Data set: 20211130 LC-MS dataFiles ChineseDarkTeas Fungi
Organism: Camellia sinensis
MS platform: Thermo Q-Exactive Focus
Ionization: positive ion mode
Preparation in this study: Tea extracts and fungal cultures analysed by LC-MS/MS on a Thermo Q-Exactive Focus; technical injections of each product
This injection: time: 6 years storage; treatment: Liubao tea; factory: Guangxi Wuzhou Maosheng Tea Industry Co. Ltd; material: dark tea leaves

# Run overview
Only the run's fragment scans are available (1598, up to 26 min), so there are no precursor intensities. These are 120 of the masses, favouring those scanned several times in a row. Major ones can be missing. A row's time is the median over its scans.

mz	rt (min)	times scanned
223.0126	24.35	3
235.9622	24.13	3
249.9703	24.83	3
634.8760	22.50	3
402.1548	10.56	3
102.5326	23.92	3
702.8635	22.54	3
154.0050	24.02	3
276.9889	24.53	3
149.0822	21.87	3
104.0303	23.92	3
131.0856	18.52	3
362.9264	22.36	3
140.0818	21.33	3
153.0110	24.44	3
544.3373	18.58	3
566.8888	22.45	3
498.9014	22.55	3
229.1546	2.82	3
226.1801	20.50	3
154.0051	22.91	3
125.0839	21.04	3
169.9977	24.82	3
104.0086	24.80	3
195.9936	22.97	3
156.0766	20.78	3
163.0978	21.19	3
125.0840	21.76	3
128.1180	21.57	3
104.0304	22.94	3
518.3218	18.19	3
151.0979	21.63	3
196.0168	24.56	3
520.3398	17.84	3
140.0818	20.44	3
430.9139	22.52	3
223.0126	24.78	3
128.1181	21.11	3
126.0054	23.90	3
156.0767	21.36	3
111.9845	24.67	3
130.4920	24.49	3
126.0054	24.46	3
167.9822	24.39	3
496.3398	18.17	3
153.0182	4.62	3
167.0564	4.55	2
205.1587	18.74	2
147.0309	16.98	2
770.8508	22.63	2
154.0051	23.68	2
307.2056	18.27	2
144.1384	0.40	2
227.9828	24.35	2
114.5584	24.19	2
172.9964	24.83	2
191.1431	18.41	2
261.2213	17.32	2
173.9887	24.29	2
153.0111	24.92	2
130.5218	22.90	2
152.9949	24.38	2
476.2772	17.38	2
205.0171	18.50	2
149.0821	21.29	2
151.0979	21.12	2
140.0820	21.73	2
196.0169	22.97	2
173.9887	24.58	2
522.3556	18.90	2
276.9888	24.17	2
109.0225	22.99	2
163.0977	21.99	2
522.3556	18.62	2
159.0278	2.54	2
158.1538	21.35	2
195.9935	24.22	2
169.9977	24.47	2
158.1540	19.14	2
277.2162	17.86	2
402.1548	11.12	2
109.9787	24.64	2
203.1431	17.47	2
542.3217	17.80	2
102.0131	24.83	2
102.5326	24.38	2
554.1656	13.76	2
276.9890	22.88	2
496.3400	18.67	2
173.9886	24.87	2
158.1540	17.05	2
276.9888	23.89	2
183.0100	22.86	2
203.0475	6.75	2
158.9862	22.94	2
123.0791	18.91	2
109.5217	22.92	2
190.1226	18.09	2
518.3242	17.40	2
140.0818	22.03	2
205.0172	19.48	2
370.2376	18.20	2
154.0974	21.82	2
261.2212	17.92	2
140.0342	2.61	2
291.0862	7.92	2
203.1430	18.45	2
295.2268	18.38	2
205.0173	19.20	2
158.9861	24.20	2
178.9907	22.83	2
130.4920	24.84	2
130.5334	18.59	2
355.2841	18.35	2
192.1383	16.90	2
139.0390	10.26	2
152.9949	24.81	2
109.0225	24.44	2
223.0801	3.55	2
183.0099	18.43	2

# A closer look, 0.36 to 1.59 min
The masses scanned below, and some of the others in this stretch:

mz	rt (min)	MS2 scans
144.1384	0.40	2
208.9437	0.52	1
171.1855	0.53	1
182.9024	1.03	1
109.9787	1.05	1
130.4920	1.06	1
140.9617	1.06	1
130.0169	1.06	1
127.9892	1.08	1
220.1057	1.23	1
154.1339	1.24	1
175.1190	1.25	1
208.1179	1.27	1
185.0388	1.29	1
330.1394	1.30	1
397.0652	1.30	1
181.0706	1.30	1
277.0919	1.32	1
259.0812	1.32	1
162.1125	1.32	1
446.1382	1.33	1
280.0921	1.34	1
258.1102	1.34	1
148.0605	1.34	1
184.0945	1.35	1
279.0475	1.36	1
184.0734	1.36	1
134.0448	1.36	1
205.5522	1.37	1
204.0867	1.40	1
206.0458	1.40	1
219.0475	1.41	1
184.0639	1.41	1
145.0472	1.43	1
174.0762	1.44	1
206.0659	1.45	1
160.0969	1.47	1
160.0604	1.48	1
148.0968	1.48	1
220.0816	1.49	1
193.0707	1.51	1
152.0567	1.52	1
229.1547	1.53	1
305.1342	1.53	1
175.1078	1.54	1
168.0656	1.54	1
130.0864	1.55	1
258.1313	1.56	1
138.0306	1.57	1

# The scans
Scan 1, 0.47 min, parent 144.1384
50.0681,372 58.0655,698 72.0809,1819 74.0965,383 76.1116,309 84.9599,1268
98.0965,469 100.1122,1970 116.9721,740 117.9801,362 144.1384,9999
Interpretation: Composition C8H18NO+; not identified further.
Annotated peaks: 58.0655: C3H8N+ loss of C5H10O; 72.0809: C4H10N+ loss of C4H8O; 74.0965: C4H12N+ loss of C4H6O; 98.0965: C6H12N+ loss of C2H6O; 100.1122: C6H14N+ loss of C2H4O; 144.1384: C8H18NO+ (precursor)

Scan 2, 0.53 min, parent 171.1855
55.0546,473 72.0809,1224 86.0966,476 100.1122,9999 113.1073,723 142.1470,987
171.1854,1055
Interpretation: Composition C10H23N2+; not identified further.
Annotated peaks: 55.0546: C4H7+; 72.0809: C4H10N+ loss of C6H13N; 86.0966: C5H12N+ loss of C5H11N; 100.1122: C6H14N+ loss of C4H9N; 113.1073: C6H13N2+ loss of C4H10; 171.1854: C10H23N2+ (precursor)

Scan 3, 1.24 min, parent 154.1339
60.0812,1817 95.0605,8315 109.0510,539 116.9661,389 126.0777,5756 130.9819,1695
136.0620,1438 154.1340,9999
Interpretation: Composition C8H16N3+; not identified further. Possibly formed in the source.
Annotated peaks: 60.0812: C3H10N+ loss of C5H6N2; 95.0605: C5H7N2+ loss of C3H9N; 154.1340: C8H16N3+ (precursor)

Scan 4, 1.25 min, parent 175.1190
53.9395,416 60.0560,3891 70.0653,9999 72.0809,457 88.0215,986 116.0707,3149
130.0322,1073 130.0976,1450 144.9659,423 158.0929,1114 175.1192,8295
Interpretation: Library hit: Arginine; C6H14N4O2; [M+H]+; N=C(N)NCCCC(N)C(=O)O.
Annotated peaks: 70.0653: C4H8N+; 72.0809: C4H10N+; 116.0707: C5H10NO2+ loss of CH5N3; 130.0976: C5H12N3O+ loss of CH3NO; 158.0929: C6H12N3O2+ loss of NH3; 175.1192: C6H15N4O2+ (precursor)

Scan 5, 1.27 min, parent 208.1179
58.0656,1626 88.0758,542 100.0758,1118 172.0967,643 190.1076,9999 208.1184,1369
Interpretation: Ion C8H18NO5+, likely [M+H]+ of C8H17NO5; structure open.
Annotated peaks: 58.0656: C3H8N+; 88.0758: C4H10NO+; 100.0758: C5H10NO+; 172.0967: C8H14NO3+ loss of 2 H2O; 190.1076: C8H16NO4+ loss of H2O; 208.1184: C8H18NO5+ (precursor)

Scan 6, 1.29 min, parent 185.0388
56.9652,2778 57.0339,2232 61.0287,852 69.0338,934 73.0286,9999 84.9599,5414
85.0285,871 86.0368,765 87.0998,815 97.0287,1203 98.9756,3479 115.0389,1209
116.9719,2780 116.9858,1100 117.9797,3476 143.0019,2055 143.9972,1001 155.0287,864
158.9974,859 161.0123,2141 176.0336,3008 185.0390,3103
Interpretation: Fragments with one fitting formula: 97.0287 C5H5O2+, 85.0285 C4H5O2+, 73.0286 C3H5O2+, 69.0338 C4H5O+, 57.0339 C3H5O+. No confident formula. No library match.

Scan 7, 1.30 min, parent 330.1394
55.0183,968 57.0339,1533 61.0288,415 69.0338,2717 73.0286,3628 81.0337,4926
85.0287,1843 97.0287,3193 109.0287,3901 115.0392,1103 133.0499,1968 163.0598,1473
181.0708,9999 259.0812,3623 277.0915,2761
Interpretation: Ion C11H24NO10+, likely [M+NH4]+ of C11H20O10; structure open. Class: Organooxygen compounds.
Annotated peaks: 55.0183: C3H3O+; 57.0339: C3H5O+; 61.0288: C2H5O2+; 69.0338: C4H5O+; 73.0286: C3H5O2+; 81.0337: C5H5O+; 85.0287: C4H5O2+; 97.0287: C5H5O2+; 109.0287: C6H5O2+; 115.0392: C5H7O3+; 133.0499: C5H9O4+; 163.0598: C6H11O5+; 181.0708: C6H13O6+; 259.0812: C11H15O7+; 277.0915: C11H17O8+ loss of 2 H2O + NH3

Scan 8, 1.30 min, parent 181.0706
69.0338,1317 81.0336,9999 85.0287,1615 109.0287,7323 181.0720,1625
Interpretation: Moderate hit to myo-Inositol, OC1C(O)C(O)C(O)C(O)C1O; C6H12O6 as [M+H]+. The formula is firmer than the structure.
Annotated peaks: 69.0338: C4H5O+; 81.0336: C5H5O+; 85.0287: C4H5O2+; 109.0287: C6H5O2+; 181.0720: C6H13O6+ (precursor)

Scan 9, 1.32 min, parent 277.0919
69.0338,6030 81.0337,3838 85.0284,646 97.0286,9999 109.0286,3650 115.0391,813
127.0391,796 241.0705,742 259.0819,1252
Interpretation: Appears at about the same time as scan 7, and the two masses fit one molecule, C11H20O10, as [M+NH4]+ there and [M+H-2H2O]+ here. That would make the ion C11H17O8+.
Annotated peaks: 69.0338: C4H5O+; 81.0337: C5H5O+; 85.0284: C4H5O2+; 97.0286: C5H5O2+; 109.0286: C6H5O2+; 115.0391: C5H7O3+; 127.0391: C6H7O3+; 241.0705: C11H13O6+ loss of 2 H2O; 259.0819: C11H15O7+ loss of H2O

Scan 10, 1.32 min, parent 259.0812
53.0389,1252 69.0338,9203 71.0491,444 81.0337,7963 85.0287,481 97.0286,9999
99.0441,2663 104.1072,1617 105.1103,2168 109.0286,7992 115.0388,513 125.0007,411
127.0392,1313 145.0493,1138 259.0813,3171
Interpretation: Composition C11H15O7+; not identified further.
Annotated peaks: 53.0389: C4H5+; 69.0338: C4H5O+; 71.0491: C4H7O+; 81.0337: C5H5O+; 85.0287: C4H5O2+; 97.0286: C5H5O2+; 99.0441: C5H7O2+; 109.0286: C6H5O2+; 115.0388: C5H7O3+; 127.0392: C6H7O3+; 145.0493: C6H9O4+; 259.0813: C11H15O7+ (precursor)

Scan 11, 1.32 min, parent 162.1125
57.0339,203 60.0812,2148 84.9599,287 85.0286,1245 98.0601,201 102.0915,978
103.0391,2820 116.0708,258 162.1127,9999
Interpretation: Composition C7H16NO3+; not identified further.
Annotated peaks: 57.0339: C3H5O+; 60.0812: C3H10N+; 85.0286: C4H5O2+; 98.0601: C5H8NO+; 102.0915: C5H12NO+ loss of C2H4O2; 103.0391: C4H7O3+ loss of C3H9N; 116.0708: C5H10NO2+ loss of C2H6O; 162.1127: C7H16NO3+ (precursor)

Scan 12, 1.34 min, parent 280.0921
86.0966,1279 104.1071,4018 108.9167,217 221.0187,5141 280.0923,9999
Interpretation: [M+Na]+ of C8H20NO6P: Glycero-3-phosphocholine, C[N+](C)(C)CCOP(=O)([O-])OCC(O)CO.
Annotated peaks: 86.0966: C5H12N+; 104.1071: C5H14NO+ choline; 221.0187: C5H11NaO6P+ loss of C3H9N; 280.0923: C8H20NNaO6P+ (precursor)
Chance of each structure for C8H20NO6P [M+Na]+: Glycero-3-phosphocholine, C[N+](C)(C)CCOP(=O)([O-])OCC(O)CO (0.98); something else (0.02)

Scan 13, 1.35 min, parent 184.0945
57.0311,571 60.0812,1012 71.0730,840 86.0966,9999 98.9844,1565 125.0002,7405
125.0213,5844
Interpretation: Tentatively Carnitine, C[N+](C)(C)CC(O)CC(=O)O (C7H15NO3, [M+Na]+). A better scan would help confirm this.
Annotated peaks: 60.0812: C3H10N+; 86.0966: C5H12N+ loss of C2H3NaO3; 125.0213: C4H6NaO3+ loss of C3H9N
Chance of each structure for C7H16NO3 [M+Na]+: Carnitine, C[N+](C)(C)CC(O)CC(=O)O (0.67); something else (0.33)

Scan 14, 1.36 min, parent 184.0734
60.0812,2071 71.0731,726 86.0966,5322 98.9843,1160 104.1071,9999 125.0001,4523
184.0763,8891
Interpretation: Tentative: Phosphocholine (C5H15NO4P, [M]+), C[N+](C)(C)CCOP(=O)(O)O, or a close isomer.
Annotated peaks: 60.0812: C3H10N+; 86.0966: C5H12N+ loss of H3PO4; 98.9843: H4O4P+ loss of C5H11N; 104.1071: C5H14NO+ loss of HPO3; 125.0001: C2H6O4P+ loss of C3H9N

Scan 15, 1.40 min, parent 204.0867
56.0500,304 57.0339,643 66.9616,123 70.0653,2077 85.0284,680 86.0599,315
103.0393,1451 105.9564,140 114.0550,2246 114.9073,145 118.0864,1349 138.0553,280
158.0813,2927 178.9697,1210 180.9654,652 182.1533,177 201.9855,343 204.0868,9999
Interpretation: Composition C8H14NO5+; not identified further.
Annotated peaks: 56.0500: C3H6N+; 57.0339: C3H5O+; 70.0653: C4H8N+; 85.0284: C4H5O2+; 86.0599: C4H8NO+; 103.0393: C4H7O3+; 114.0550: C5H8NO2+ loss of C3H6O3; 118.0864: C5H12NO2+ loss of C3H2O3; 138.0553: C7H8NO2+; 158.0813: C7H12NO3+ loss of CH2O2; 204.0868: C8H14NO5+ (precursor)

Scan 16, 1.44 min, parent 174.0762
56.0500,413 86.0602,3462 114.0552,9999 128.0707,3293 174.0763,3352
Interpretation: Composition C7H12NO4+; not identified further.
Annotated peaks: 56.0500: C3H6N+; 86.0602: C4H8NO+ loss of C3H4O3; 114.0552: C5H8NO2+ loss of C2H4O2; 128.0707: C6H10NO2+ loss of CH2O2; 174.0763: C7H12NO4+ (precursor)

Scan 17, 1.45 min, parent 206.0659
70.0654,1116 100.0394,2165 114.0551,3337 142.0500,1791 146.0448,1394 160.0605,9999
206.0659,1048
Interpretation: Ion C7H12NO6+, likely [M+H]+ of C7H11NO6; structure open.
Annotated peaks: 70.0654: C4H8N+; 100.0394: C4H6NO2+; 114.0551: C5H8NO2+ loss of C2H4O4; 142.0500: C6H8NO3+ loss of CH2O2 + H2O; 146.0448: C5H8NO4+ loss of C2H4O2; 160.0605: C6H10NO4+ loss of CH2O2; 206.0659: C7H12NO6+ (precursor)

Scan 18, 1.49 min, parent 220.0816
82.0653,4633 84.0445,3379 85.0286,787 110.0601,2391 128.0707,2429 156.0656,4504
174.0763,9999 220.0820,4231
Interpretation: Level 2: C8H13NO6 | [M+H]+ | CC(NC(CCC(=O)O)C(=O)O)C(=O)O.
Annotated peaks: 82.0653: C5H8N+; 84.0445: C4H6NO+; 85.0286: C4H5O2+; 110.0601: C6H8NO+; 128.0707: C6H10NO2+ loss of C2H4O4; 156.0656: C7H10NO3+ loss of CH2O2 + H2O; 174.0763: C7H12NO4+ loss of CH2O2; 220.0820: C8H14NO6+ (precursor)

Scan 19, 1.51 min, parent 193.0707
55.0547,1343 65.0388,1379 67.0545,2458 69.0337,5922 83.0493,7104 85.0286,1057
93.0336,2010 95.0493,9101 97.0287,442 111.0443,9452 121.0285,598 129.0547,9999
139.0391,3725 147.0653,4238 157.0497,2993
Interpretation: Level 2: Quinic acid | C7H12O6 | [M+H]+ | O=C(O)C1(O)CC(O)C(O)C(O)C1.
Annotated peaks: 55.0547: C4H7+; 65.0388: C5H5+; 67.0545: C5H7+; 69.0337: C4H5O+; 83.0493: C5H7O+; 85.0286: C4H5O2+; 93.0336: C6H5O+; 95.0493: C6H7O+; 97.0287: C5H5O2+; 111.0443: C6H7O2+; 121.0285: C7H5O2+; 129.0547: C6H9O3+ loss of CH2O2 + H2O; 139.0391: C7H7O3+ loss of 3 H2O; 147.0653: C6H11O4+ loss of CH2O2; 157.0497: C7H9O4+ loss of 2 H2O

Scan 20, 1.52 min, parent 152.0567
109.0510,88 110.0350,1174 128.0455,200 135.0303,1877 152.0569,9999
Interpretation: Composition C5H6N5O+; not identified further. Class: Imidazopyrimidines.
Annotated peaks: 109.0510: C4H5N4+ loss of HNCO; 110.0350: C4H4N3O+ loss of CH2N2; 135.0303: C5H3N4O+ loss of NH3; 152.0569: C5H6N5O+ (precursor)

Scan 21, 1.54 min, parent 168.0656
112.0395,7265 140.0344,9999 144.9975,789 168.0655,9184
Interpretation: Ion C8H10NO3+, likely [M+H]+ of C8H9NO3; structure open.
Annotated peaks: 112.0395: C5H6NO2+ loss of C3H4O; 140.0344: C6H6NO3+ loss of C2H4; 168.0655: C8H10NO3+ (precursor)

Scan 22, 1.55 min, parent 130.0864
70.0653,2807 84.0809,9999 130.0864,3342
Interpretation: Ion C6H12NO2+, likely [M+H]+ of C6H11NO2; structure open.
Annotated peaks: 70.0653: C4H8N+ loss of C2H4O2; 84.0809: C5H10N+ loss of CH2O2; 130.0864: C6H12NO2+ (precursor)
Chance of each structure for C6H11NO2 [M+H]+: Pipecolic acid, O=C(O)C1CCCCN1 (0.33); something else (0.67)

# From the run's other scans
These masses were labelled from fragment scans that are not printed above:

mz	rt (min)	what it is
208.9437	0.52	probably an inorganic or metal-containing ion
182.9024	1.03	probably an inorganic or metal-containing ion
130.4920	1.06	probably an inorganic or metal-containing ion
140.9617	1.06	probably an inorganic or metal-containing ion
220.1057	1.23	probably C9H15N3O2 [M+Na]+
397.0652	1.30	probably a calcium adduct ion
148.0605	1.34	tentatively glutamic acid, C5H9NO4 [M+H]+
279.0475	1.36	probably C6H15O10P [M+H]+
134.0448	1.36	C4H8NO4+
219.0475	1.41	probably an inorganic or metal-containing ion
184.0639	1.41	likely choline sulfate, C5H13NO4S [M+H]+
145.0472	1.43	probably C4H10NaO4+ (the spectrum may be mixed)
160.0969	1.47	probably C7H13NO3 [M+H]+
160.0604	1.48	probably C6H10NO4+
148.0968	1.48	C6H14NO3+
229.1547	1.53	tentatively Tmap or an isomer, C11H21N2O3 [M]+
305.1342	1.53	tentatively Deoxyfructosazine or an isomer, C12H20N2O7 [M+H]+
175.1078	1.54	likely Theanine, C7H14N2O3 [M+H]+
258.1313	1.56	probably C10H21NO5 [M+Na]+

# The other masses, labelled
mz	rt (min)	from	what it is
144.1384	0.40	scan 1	C8H18NO+
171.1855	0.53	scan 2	C10H23N2+
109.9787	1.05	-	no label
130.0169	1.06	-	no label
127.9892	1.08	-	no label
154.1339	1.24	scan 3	C8H16N3+
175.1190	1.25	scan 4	putatively Arginine, C6H14N4O2 [M+H]+
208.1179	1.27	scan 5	probably C8H17NO5 [M+H]+
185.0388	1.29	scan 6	no label
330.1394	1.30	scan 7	probably C11H20O10 [M+NH4]+
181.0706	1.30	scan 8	tentatively myo-Inositol or an isomer, C6H12O6 [M+H]+
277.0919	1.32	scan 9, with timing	probably [M+H-2H2O]+ of the molecule that gives 330.1394 (C11H20O10)
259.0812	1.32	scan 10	C11H15O7+
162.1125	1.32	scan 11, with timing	probably [M+H]+ of the molecule that gives 184.0945 (tentatively Carnitine)
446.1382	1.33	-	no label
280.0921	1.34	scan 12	Glycero-3-phosphocholine, C8H20NO6P [M+Na]+
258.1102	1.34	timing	probably [M+H]+ of the molecule that gives 280.0921 (Glycero-3-phosphocholine)
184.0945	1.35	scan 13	tentatively Carnitine, C7H15NO3 [M+Na]+
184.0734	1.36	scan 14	tentatively Phosphocholine or an isomer, C5H15NO4P [M]+
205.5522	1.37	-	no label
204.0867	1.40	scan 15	C8H14NO5+
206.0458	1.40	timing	probably [M+Na]+ of the molecule that gives 184.0639 (likely choline sulfate)
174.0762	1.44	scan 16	C7H12NO4+
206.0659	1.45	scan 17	probably C7H11NO6 [M+H]+
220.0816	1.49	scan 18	putatively CC(NC(CCC(=O)O)C(=O)O)C(=O)O, C8H13NO6 [M+H]+
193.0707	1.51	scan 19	putatively Quinic acid, C7H12O6 [M+H]+
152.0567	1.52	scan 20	C5H6N5O+
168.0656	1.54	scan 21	probably C8H9NO3 [M+H]+
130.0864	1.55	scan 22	probably C6H11NO2 [M+H]+
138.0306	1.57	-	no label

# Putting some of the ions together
- At 1.30 min, 2 masses probably come from one molecule, C11H20O10: 330.1394 [M+NH4]+ and 277.0919 [M+H-2H2O]+.
- At 1.34 min, 2 masses probably come from one molecule, Glycero-3-phosphocholine (C8H20NO6P): 280.0921 [M+Na]+ and 258.1102 [M+H]+.
- At 1.35 min, 2 masses probably come from one molecule, tentatively Carnitine (C7H15NO3): 184.0945 [M+Na]+ and 162.1125 [M+H]+.
- At 1.41 min, 2 masses probably come from one molecule, likely choline sulfate (C5H13NO4S): 184.0639 [M+H]+ and 206.0458 [M+Na]+.